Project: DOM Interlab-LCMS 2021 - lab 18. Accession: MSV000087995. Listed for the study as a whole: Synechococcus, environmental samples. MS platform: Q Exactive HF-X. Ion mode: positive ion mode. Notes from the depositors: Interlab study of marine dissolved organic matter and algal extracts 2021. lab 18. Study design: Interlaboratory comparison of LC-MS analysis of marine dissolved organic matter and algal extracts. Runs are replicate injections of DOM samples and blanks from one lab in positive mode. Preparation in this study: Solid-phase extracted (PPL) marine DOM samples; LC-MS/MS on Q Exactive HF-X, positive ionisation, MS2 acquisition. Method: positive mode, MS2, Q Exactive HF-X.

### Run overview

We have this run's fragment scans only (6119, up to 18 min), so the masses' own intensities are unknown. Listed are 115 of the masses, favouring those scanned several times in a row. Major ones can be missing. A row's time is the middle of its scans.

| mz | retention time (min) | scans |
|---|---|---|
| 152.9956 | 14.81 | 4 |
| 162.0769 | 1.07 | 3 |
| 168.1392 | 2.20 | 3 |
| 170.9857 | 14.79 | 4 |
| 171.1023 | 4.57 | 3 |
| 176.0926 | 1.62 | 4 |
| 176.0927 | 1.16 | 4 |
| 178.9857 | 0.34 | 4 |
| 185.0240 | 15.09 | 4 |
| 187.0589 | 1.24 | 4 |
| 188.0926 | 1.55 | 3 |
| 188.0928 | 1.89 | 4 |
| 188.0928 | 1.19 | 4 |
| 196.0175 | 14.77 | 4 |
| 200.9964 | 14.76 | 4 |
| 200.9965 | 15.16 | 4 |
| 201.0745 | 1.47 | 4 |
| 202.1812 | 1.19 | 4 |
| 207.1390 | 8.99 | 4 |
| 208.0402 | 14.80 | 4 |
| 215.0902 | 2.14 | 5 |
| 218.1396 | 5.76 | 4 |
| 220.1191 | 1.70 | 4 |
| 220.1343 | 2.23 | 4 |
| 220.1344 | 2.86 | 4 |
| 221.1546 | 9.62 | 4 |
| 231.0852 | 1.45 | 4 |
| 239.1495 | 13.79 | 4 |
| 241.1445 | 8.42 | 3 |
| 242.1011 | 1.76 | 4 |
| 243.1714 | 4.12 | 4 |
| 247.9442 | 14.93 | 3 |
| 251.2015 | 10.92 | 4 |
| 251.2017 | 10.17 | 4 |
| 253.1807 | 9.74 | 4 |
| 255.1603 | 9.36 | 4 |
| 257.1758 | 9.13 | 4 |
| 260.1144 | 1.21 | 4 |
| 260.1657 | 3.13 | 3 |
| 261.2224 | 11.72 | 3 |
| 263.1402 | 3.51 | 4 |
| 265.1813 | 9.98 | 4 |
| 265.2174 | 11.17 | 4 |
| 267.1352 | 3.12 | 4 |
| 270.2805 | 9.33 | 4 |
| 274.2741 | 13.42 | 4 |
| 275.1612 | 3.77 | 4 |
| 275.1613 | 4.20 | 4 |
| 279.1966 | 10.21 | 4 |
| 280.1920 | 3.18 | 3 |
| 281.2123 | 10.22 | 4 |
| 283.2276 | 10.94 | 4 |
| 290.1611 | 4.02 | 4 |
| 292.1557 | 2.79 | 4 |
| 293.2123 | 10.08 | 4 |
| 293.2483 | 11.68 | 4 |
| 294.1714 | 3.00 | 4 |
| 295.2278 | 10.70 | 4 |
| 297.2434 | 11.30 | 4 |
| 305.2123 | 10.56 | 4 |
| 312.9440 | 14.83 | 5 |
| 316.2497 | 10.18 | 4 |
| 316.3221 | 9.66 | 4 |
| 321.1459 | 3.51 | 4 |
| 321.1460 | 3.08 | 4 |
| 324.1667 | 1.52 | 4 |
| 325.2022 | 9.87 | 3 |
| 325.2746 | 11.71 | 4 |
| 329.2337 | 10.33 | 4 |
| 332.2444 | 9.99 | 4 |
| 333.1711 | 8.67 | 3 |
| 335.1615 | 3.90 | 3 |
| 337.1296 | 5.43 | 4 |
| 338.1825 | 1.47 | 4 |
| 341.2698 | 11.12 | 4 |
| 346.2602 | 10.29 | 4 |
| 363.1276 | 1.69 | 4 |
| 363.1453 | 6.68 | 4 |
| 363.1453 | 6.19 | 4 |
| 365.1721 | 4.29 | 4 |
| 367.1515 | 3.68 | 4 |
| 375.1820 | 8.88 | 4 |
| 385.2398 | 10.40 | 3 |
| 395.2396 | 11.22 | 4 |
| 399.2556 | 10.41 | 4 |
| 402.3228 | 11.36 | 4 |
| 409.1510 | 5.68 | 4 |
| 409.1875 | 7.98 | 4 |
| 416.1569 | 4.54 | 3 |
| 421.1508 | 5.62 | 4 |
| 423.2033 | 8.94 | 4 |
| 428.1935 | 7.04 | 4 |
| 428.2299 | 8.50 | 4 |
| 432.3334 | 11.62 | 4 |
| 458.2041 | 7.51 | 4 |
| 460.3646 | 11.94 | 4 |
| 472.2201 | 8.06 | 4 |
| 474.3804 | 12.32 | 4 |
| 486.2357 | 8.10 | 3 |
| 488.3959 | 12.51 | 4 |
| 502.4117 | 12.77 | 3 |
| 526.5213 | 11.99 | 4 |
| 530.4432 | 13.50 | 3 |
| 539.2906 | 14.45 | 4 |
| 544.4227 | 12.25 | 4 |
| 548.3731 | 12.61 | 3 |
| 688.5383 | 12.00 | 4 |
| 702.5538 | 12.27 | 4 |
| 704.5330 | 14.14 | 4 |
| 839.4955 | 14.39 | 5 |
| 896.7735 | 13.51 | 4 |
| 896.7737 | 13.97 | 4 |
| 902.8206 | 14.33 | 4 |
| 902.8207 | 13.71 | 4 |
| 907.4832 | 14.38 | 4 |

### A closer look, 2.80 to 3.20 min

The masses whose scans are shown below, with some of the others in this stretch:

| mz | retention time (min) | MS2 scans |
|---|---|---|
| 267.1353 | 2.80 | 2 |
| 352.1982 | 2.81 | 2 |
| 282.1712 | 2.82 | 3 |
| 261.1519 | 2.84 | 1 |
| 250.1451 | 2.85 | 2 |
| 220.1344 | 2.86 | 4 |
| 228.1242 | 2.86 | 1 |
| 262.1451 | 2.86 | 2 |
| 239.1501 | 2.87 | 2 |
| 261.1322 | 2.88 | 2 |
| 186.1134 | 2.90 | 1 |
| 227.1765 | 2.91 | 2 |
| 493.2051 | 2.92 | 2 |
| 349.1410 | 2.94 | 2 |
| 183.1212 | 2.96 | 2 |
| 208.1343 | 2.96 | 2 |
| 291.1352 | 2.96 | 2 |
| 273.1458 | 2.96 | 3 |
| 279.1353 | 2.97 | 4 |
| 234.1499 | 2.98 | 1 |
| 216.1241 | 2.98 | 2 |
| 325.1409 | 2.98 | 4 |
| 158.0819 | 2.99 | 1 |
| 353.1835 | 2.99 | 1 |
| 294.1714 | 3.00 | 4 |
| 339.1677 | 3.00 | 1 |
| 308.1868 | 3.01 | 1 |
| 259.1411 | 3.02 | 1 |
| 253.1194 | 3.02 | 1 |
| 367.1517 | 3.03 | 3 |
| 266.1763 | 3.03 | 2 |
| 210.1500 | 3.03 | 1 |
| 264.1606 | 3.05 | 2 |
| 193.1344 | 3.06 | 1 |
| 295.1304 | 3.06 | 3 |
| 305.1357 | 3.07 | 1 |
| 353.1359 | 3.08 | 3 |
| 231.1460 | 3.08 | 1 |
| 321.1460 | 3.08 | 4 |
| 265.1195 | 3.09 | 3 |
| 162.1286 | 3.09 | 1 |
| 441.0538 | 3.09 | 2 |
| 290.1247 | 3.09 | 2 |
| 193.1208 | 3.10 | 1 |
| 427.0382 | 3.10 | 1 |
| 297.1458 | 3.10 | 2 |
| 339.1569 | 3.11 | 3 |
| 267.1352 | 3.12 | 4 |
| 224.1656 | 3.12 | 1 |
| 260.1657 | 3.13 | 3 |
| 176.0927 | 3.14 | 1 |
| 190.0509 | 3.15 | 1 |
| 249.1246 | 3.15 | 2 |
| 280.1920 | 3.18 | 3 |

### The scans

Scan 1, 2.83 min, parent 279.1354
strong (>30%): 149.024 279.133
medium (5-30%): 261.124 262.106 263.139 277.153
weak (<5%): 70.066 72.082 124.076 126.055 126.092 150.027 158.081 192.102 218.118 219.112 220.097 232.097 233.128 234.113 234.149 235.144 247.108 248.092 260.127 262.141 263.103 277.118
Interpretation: Assigned product ions: 261.124 C14H17N2O3+, 149.024 C8H5O3+. Ion formula C14H19N2O4+; adduct and structure open.

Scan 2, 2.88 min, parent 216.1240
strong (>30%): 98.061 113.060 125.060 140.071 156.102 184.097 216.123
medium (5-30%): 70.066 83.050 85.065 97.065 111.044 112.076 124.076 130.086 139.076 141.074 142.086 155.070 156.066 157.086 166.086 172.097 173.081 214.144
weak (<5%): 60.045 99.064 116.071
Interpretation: Peaks explained: 184.097 C9H14NO3+, 156.102 C8H14NO2+, 140.071 C7H10NO2+, 125.060 C7H9O2+, 113.060 C6H9O2+, 98.061 C5H8NO+. Ion formula C10H18NO4+; adduct and structure open.

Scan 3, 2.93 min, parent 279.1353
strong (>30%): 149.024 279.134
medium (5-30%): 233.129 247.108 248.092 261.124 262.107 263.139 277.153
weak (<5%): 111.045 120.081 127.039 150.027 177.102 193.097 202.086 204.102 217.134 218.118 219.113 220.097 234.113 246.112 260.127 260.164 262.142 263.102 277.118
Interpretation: Fragment formulas: 262.107 C14H16NO4+, 261.124 C14H17N2O3+, 248.092 C13H14NO4+, 247.108 C13H15N2O3+, 233.129 C13H17N2O2+, 149.024 C8H5O3+. Tentative composition C14H19N2O4+.

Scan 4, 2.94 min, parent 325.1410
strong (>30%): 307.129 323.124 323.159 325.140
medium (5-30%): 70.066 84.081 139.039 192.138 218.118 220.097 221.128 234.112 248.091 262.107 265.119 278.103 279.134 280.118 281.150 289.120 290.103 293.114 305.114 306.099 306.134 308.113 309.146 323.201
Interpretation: Assigned product ions: 307.129 C15H19N2O5+, 279.134 C14H19N2O4+, 192.138 C12H18NO+. Ion formula C15H21N2O6+; adduct and structure open.

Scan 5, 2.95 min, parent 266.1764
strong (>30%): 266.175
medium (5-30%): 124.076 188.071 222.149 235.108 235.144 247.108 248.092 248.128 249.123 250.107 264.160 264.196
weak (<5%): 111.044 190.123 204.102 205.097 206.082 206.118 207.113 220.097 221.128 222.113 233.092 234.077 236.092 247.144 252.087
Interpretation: Tentative composition C15H24NO3+. This scan alone may not settle the call.

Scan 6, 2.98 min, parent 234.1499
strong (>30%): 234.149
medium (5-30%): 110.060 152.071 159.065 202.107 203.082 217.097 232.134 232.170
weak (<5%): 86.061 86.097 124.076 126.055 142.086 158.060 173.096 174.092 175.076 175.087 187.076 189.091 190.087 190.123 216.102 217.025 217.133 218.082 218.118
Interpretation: Losses from the precursor: C2H7N to 189.091, C3H9N to 175.076. Tentative composition C14H20NO2+.

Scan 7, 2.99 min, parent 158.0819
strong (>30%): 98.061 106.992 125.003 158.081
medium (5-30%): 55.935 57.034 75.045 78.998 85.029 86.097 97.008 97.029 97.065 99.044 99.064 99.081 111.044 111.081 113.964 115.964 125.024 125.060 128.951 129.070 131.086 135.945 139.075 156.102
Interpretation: Losses from the precursor: C2H4O2 to 98.061. Fragment formulas: 98.061 C5H8NO+, 97.065 C6H9O+, 97.029 C5H5O2+, 57.034 C3H5O+. C7H12NO3+; most likely C7H11NO3 as [M+H]+. No structure assigned.

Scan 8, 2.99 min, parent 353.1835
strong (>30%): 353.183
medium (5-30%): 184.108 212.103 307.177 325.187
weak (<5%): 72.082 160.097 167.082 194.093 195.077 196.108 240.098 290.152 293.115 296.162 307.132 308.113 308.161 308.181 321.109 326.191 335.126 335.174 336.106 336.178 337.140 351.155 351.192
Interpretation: Losses from the precursor: H2O to 335.174, CO to 325.187, CH2O2 to 307.177. Peaks explained: 335.174 C16H23N4O4+, 325.187 C15H25N4O4+, 307.177 C15H23N4O3+, 212.103 C9H14N3O3+, 184.108 C8H14N3O2+, 167.082 C8H11N2O2+. Tentative composition C16H25N4O5+.

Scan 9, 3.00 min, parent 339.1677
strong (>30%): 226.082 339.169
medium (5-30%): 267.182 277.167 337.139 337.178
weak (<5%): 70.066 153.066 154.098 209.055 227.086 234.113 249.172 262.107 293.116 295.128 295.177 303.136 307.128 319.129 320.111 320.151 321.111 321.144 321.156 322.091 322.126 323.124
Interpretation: Losses from the precursor: H2O to 321.156. Tentative composition C15H23N4O5+. The call may need more than this one scan.

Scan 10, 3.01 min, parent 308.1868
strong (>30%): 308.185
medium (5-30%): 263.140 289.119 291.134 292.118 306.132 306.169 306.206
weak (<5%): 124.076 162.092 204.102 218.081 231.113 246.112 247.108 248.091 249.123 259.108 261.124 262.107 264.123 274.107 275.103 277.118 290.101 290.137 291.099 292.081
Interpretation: Unassigned.

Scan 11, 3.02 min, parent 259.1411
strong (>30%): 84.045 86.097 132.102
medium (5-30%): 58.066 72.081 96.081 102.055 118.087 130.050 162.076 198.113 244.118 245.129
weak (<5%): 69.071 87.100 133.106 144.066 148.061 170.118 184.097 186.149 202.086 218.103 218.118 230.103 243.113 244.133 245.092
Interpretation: Low-mass fragments fit 130.050 C5H8NO3+, 118.087 C5H12NO2+, 86.097 C5H12N+, 84.045 C4H6NO+, 58.066 C3H8N+. Candidate ion formulas, none certain: C10H19N4O4+, score 0.27.

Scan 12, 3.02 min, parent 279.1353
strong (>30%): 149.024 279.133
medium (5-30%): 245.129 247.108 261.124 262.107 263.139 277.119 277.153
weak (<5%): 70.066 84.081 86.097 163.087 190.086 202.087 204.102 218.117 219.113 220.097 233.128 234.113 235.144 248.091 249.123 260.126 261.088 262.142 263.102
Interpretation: Ion formula C14H19N2O4+; adduct and structure open.

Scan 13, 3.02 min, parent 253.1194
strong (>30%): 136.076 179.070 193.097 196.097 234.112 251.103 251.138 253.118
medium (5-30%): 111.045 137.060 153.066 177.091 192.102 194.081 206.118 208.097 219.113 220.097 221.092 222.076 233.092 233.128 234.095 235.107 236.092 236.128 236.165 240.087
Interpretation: Losses from the precursor: NH3 to 236.092, CH5N to 222.076, CH3NO to 208.097, C2H4O2 to 193.097. C12H17N2O4+; most likely C12H16N2O4 as [M+H]+. No structure assigned.

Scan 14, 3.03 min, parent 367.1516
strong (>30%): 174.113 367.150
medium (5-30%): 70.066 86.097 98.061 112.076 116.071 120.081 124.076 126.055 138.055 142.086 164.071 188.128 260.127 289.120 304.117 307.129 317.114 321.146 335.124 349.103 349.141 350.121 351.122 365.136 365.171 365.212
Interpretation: Losses from the precursor: H2O to 349.141, CH4O to 335.124, CH2O2 to 321.146, C2H4O2 to 307.129. Fragments: 349.141 C17H21N2O6+, 174.113 C8H16NO3+. Tentative composition C17H23N2O7+.

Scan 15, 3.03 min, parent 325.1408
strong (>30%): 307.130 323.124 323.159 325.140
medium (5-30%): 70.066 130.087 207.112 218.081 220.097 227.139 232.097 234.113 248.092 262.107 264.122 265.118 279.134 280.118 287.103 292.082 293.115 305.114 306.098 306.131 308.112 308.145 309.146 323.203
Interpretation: Losses from the precursor: H2O to 307.130, CH4O to 293.115, CH3NO to 280.118, CH2O2 to 279.134. Assigned ions: 308.112 C15H18NO6+, 307.130 C15H19N2O5+. Ion formula C15H21N2O6+; adduct and structure open.

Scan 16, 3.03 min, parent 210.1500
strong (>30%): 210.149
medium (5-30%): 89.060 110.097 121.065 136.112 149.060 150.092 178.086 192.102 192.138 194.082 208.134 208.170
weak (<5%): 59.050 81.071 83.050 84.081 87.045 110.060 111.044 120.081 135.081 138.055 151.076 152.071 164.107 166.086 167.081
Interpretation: Losses from the precursor: H2O to 192.138, C2H6O to 164.107, C3H9N to 151.076. Assigned product ions: 150.092 C9H12NO+, 136.112 C9H14N+, 121.065 C8H9O+, 110.097 C7H12N+. C12H20NO2+; most likely C12H19NO2 as [M+H]+. No structure assigned.

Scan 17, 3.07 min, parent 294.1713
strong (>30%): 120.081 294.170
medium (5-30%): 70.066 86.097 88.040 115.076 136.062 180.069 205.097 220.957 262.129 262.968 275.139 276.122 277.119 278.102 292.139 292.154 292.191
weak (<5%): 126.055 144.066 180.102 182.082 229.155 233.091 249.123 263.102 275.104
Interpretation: Tentative composition C16H24NO4+. The call may need more than this one scan.

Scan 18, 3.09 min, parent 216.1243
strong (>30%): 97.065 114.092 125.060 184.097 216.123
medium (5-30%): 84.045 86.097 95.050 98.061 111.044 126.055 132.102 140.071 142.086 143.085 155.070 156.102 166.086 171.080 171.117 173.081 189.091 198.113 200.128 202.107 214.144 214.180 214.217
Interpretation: Fragments: 184.097 C9H14NO3+, 125.060 C7H9O2+, 114.092 C6H12NO+, 97.065 C6H9O+. Ion formula C10H18NO4+; adduct and structure open.

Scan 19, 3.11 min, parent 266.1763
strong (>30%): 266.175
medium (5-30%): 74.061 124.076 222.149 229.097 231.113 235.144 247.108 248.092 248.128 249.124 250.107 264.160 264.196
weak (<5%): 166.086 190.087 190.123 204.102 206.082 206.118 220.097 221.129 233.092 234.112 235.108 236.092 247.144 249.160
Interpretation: Tentative composition C15H24NO3+. This scan alone may not settle the call.

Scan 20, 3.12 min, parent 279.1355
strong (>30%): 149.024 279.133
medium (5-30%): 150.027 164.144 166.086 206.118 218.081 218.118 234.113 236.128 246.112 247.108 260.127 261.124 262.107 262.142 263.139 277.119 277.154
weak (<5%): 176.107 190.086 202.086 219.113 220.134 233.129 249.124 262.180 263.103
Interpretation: Fragment formulas: 262.107 C14H16NO4+, 261.124 C14H17N2O3+, 164.144 C11H18N+, 149.024 C8H5O3+. Ion formula C14H19N2O4+; adduct and structure open.

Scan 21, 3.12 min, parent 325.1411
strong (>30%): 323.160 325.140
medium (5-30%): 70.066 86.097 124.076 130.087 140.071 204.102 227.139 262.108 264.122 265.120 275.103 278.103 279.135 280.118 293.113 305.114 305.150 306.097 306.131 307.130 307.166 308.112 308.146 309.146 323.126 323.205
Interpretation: Losses from the precursor: H2O to 307.130, CH4O to 293.113, CH3NO to 280.118, CH2O2 to 279.135. Ion formula C15H21N2O6+; adduct and structure open.

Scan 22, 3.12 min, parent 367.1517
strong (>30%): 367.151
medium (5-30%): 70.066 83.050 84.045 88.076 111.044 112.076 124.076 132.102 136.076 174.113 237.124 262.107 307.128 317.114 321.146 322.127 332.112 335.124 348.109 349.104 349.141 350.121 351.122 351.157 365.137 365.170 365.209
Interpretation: Losses from the precursor: H2O to 349.141, CH4O to 335.124, CH2O2 to 321.146. Tentative composition C17H23N2O7+.

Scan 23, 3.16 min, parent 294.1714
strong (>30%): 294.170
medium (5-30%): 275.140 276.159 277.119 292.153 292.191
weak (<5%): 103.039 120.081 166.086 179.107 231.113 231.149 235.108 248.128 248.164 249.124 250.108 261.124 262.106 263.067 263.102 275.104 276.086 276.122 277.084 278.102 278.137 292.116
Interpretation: Low-mass fragments fit 120.081 C8H10N+, 103.039 C4H7O3+.

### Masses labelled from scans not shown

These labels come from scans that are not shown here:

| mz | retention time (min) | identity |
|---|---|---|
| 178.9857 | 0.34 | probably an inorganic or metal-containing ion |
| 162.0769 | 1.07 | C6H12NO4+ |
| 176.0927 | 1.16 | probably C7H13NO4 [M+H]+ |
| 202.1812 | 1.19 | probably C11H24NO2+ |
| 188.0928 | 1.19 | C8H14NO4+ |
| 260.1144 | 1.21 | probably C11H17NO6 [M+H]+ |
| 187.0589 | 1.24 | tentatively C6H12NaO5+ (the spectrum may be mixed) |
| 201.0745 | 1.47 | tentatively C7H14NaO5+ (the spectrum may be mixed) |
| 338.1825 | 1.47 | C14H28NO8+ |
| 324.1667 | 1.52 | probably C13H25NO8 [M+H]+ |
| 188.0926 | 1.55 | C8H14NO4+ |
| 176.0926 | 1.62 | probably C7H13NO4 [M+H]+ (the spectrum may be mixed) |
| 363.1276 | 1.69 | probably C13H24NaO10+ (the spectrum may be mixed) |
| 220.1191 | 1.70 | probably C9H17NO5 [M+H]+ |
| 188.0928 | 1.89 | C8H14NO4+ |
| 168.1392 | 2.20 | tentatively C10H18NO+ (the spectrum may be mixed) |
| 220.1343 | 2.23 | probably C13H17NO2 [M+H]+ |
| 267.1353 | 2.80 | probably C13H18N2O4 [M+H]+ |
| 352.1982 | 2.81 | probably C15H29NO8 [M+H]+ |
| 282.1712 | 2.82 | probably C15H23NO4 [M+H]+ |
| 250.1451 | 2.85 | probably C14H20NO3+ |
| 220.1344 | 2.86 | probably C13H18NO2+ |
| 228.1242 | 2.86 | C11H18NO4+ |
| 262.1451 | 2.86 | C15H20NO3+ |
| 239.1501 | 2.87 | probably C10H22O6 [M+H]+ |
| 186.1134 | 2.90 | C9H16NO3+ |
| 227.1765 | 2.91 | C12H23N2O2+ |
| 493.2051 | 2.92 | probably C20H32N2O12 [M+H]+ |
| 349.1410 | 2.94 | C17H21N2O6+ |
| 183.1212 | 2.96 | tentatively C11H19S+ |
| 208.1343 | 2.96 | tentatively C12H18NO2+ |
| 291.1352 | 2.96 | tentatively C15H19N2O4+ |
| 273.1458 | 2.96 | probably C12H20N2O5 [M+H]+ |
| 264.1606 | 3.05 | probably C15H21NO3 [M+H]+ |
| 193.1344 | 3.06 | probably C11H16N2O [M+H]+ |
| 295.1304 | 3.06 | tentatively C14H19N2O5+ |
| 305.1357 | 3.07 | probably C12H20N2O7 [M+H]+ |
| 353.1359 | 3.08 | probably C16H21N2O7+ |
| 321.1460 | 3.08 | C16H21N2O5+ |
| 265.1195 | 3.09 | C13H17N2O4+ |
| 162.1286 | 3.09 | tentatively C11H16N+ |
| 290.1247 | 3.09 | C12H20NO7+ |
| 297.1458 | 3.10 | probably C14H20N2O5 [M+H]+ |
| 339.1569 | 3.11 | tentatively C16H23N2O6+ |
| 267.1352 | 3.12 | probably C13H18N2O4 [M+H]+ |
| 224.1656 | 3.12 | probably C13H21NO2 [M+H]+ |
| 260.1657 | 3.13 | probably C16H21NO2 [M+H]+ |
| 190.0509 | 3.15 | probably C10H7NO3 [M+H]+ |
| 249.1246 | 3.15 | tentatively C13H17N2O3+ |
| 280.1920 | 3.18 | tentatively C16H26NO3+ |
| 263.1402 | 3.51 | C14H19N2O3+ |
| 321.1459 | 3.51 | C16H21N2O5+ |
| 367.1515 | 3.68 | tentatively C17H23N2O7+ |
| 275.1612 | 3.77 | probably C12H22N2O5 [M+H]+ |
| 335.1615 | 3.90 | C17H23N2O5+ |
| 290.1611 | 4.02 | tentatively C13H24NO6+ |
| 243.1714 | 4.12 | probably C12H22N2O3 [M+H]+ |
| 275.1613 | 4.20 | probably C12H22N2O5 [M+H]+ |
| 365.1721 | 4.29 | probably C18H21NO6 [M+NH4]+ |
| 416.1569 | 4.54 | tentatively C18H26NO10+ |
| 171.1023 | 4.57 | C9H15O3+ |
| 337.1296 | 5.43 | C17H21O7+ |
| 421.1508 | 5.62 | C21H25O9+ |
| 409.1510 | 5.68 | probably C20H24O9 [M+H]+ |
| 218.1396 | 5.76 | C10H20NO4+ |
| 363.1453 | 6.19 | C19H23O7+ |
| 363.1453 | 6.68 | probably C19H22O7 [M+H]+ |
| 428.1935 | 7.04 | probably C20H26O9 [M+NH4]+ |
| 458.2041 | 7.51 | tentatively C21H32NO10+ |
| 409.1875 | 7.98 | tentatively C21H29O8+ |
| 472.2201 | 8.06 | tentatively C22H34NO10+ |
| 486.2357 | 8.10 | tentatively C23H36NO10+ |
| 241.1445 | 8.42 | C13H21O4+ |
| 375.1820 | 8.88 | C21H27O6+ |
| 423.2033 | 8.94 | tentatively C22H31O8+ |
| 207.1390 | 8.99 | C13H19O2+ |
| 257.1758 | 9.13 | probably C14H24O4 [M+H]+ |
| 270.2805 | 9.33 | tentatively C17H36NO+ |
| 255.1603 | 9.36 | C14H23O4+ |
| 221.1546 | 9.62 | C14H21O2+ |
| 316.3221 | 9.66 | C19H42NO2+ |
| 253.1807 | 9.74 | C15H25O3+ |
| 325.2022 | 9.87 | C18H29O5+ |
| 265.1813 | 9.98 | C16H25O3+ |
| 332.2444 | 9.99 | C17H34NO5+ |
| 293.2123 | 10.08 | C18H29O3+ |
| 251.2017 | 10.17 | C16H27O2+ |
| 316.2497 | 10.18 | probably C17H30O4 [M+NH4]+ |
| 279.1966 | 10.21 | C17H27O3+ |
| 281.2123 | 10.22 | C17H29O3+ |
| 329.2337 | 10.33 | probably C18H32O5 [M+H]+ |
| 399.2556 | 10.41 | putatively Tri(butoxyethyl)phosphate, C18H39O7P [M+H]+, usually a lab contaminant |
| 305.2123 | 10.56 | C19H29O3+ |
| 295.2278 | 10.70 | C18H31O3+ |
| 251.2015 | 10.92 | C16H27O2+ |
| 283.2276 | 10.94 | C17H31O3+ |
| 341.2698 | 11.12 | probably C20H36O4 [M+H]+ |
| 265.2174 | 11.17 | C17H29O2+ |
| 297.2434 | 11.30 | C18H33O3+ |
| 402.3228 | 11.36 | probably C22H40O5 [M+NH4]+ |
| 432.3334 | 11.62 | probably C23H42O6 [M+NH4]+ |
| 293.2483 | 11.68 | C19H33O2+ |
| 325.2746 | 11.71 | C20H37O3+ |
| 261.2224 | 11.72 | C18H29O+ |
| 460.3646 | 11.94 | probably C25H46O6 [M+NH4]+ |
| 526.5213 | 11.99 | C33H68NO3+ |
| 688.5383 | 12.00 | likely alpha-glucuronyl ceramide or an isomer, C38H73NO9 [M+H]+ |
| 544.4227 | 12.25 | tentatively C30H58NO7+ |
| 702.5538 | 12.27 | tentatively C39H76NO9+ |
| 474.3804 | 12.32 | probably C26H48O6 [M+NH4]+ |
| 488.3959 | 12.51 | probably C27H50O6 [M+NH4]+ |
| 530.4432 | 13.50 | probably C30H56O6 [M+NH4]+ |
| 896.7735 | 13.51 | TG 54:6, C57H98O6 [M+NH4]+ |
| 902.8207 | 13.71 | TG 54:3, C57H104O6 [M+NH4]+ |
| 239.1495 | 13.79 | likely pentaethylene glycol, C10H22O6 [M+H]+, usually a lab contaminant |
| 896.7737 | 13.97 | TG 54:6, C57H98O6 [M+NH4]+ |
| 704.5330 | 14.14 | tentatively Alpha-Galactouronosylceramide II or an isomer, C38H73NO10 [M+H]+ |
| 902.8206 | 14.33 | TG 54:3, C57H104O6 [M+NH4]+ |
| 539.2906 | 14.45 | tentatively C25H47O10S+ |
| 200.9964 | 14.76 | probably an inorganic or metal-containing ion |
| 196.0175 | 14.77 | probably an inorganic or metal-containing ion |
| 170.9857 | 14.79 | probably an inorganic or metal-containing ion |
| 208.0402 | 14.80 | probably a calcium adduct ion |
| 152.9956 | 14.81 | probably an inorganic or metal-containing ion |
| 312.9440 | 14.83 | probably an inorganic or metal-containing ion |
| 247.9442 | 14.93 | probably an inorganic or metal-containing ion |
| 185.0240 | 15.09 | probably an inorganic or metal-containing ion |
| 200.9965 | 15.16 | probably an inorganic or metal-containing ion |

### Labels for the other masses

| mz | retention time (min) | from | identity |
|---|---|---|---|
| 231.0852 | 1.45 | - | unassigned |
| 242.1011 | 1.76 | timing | probably [M+Na]+ of the molecule that gives 220.1191 (C9H17NO5) |
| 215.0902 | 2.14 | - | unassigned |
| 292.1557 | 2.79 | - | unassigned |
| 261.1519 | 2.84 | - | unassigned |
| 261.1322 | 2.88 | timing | probably [M+Na]+ of the molecule that gives 239.1501 (C10H22O6) |
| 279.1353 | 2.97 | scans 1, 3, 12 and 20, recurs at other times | C14H19N2O4+ (perhaps background, or a peak's tail) |
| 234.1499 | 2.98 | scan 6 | tentatively C14H20NO2+ |
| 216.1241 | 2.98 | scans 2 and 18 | C10H18NO4+ |
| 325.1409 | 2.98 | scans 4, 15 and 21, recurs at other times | C15H21N2O6+ (perhaps background, or a peak's tail) |
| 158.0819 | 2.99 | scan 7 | probably C7H11NO3 [M+H]+ |
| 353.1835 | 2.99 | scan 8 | tentatively C16H25N4O5+ |
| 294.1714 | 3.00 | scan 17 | tentatively C16H24NO4+ |
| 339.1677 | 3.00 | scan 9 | tentatively C15H23N4O5+ |
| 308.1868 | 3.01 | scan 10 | unassigned |
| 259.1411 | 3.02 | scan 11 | unassigned |
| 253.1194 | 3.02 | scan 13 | probably C12H16N2O4 [M+H]+ |
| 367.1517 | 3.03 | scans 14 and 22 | tentatively C17H23N2O7+ |
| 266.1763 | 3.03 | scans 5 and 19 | tentatively C15H24NO3+ |
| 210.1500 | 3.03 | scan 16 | probably C12H19NO2 [M+H]+ |
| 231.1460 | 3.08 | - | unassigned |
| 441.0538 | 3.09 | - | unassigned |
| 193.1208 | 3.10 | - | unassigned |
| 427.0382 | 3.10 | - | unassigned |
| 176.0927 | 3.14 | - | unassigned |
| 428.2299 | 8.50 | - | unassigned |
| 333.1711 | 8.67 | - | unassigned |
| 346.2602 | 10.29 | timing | probably [M+NH4]+ of the molecule that gives 329.2337 (C18H32O5) |
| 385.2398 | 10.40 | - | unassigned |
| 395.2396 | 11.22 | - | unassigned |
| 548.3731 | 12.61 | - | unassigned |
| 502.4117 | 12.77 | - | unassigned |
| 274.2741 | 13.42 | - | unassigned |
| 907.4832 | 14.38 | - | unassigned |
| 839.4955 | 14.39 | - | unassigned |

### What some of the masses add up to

- At 1.70 min, 2 masses probably come from one molecule, C9H17NO5: 220.1191 [M+H]+ and 242.1011 [M+Na]+.
- At 2.87 min, 2 masses probably come from one molecule, C10H22O6: 239.1501 [M+H]+ and 261.1322 [M+Na]+.
- At 10.33 min, 2 masses probably come from one molecule, C18H32O5: 329.2337 [M+H]+ and 346.2602 [M+NH4]+.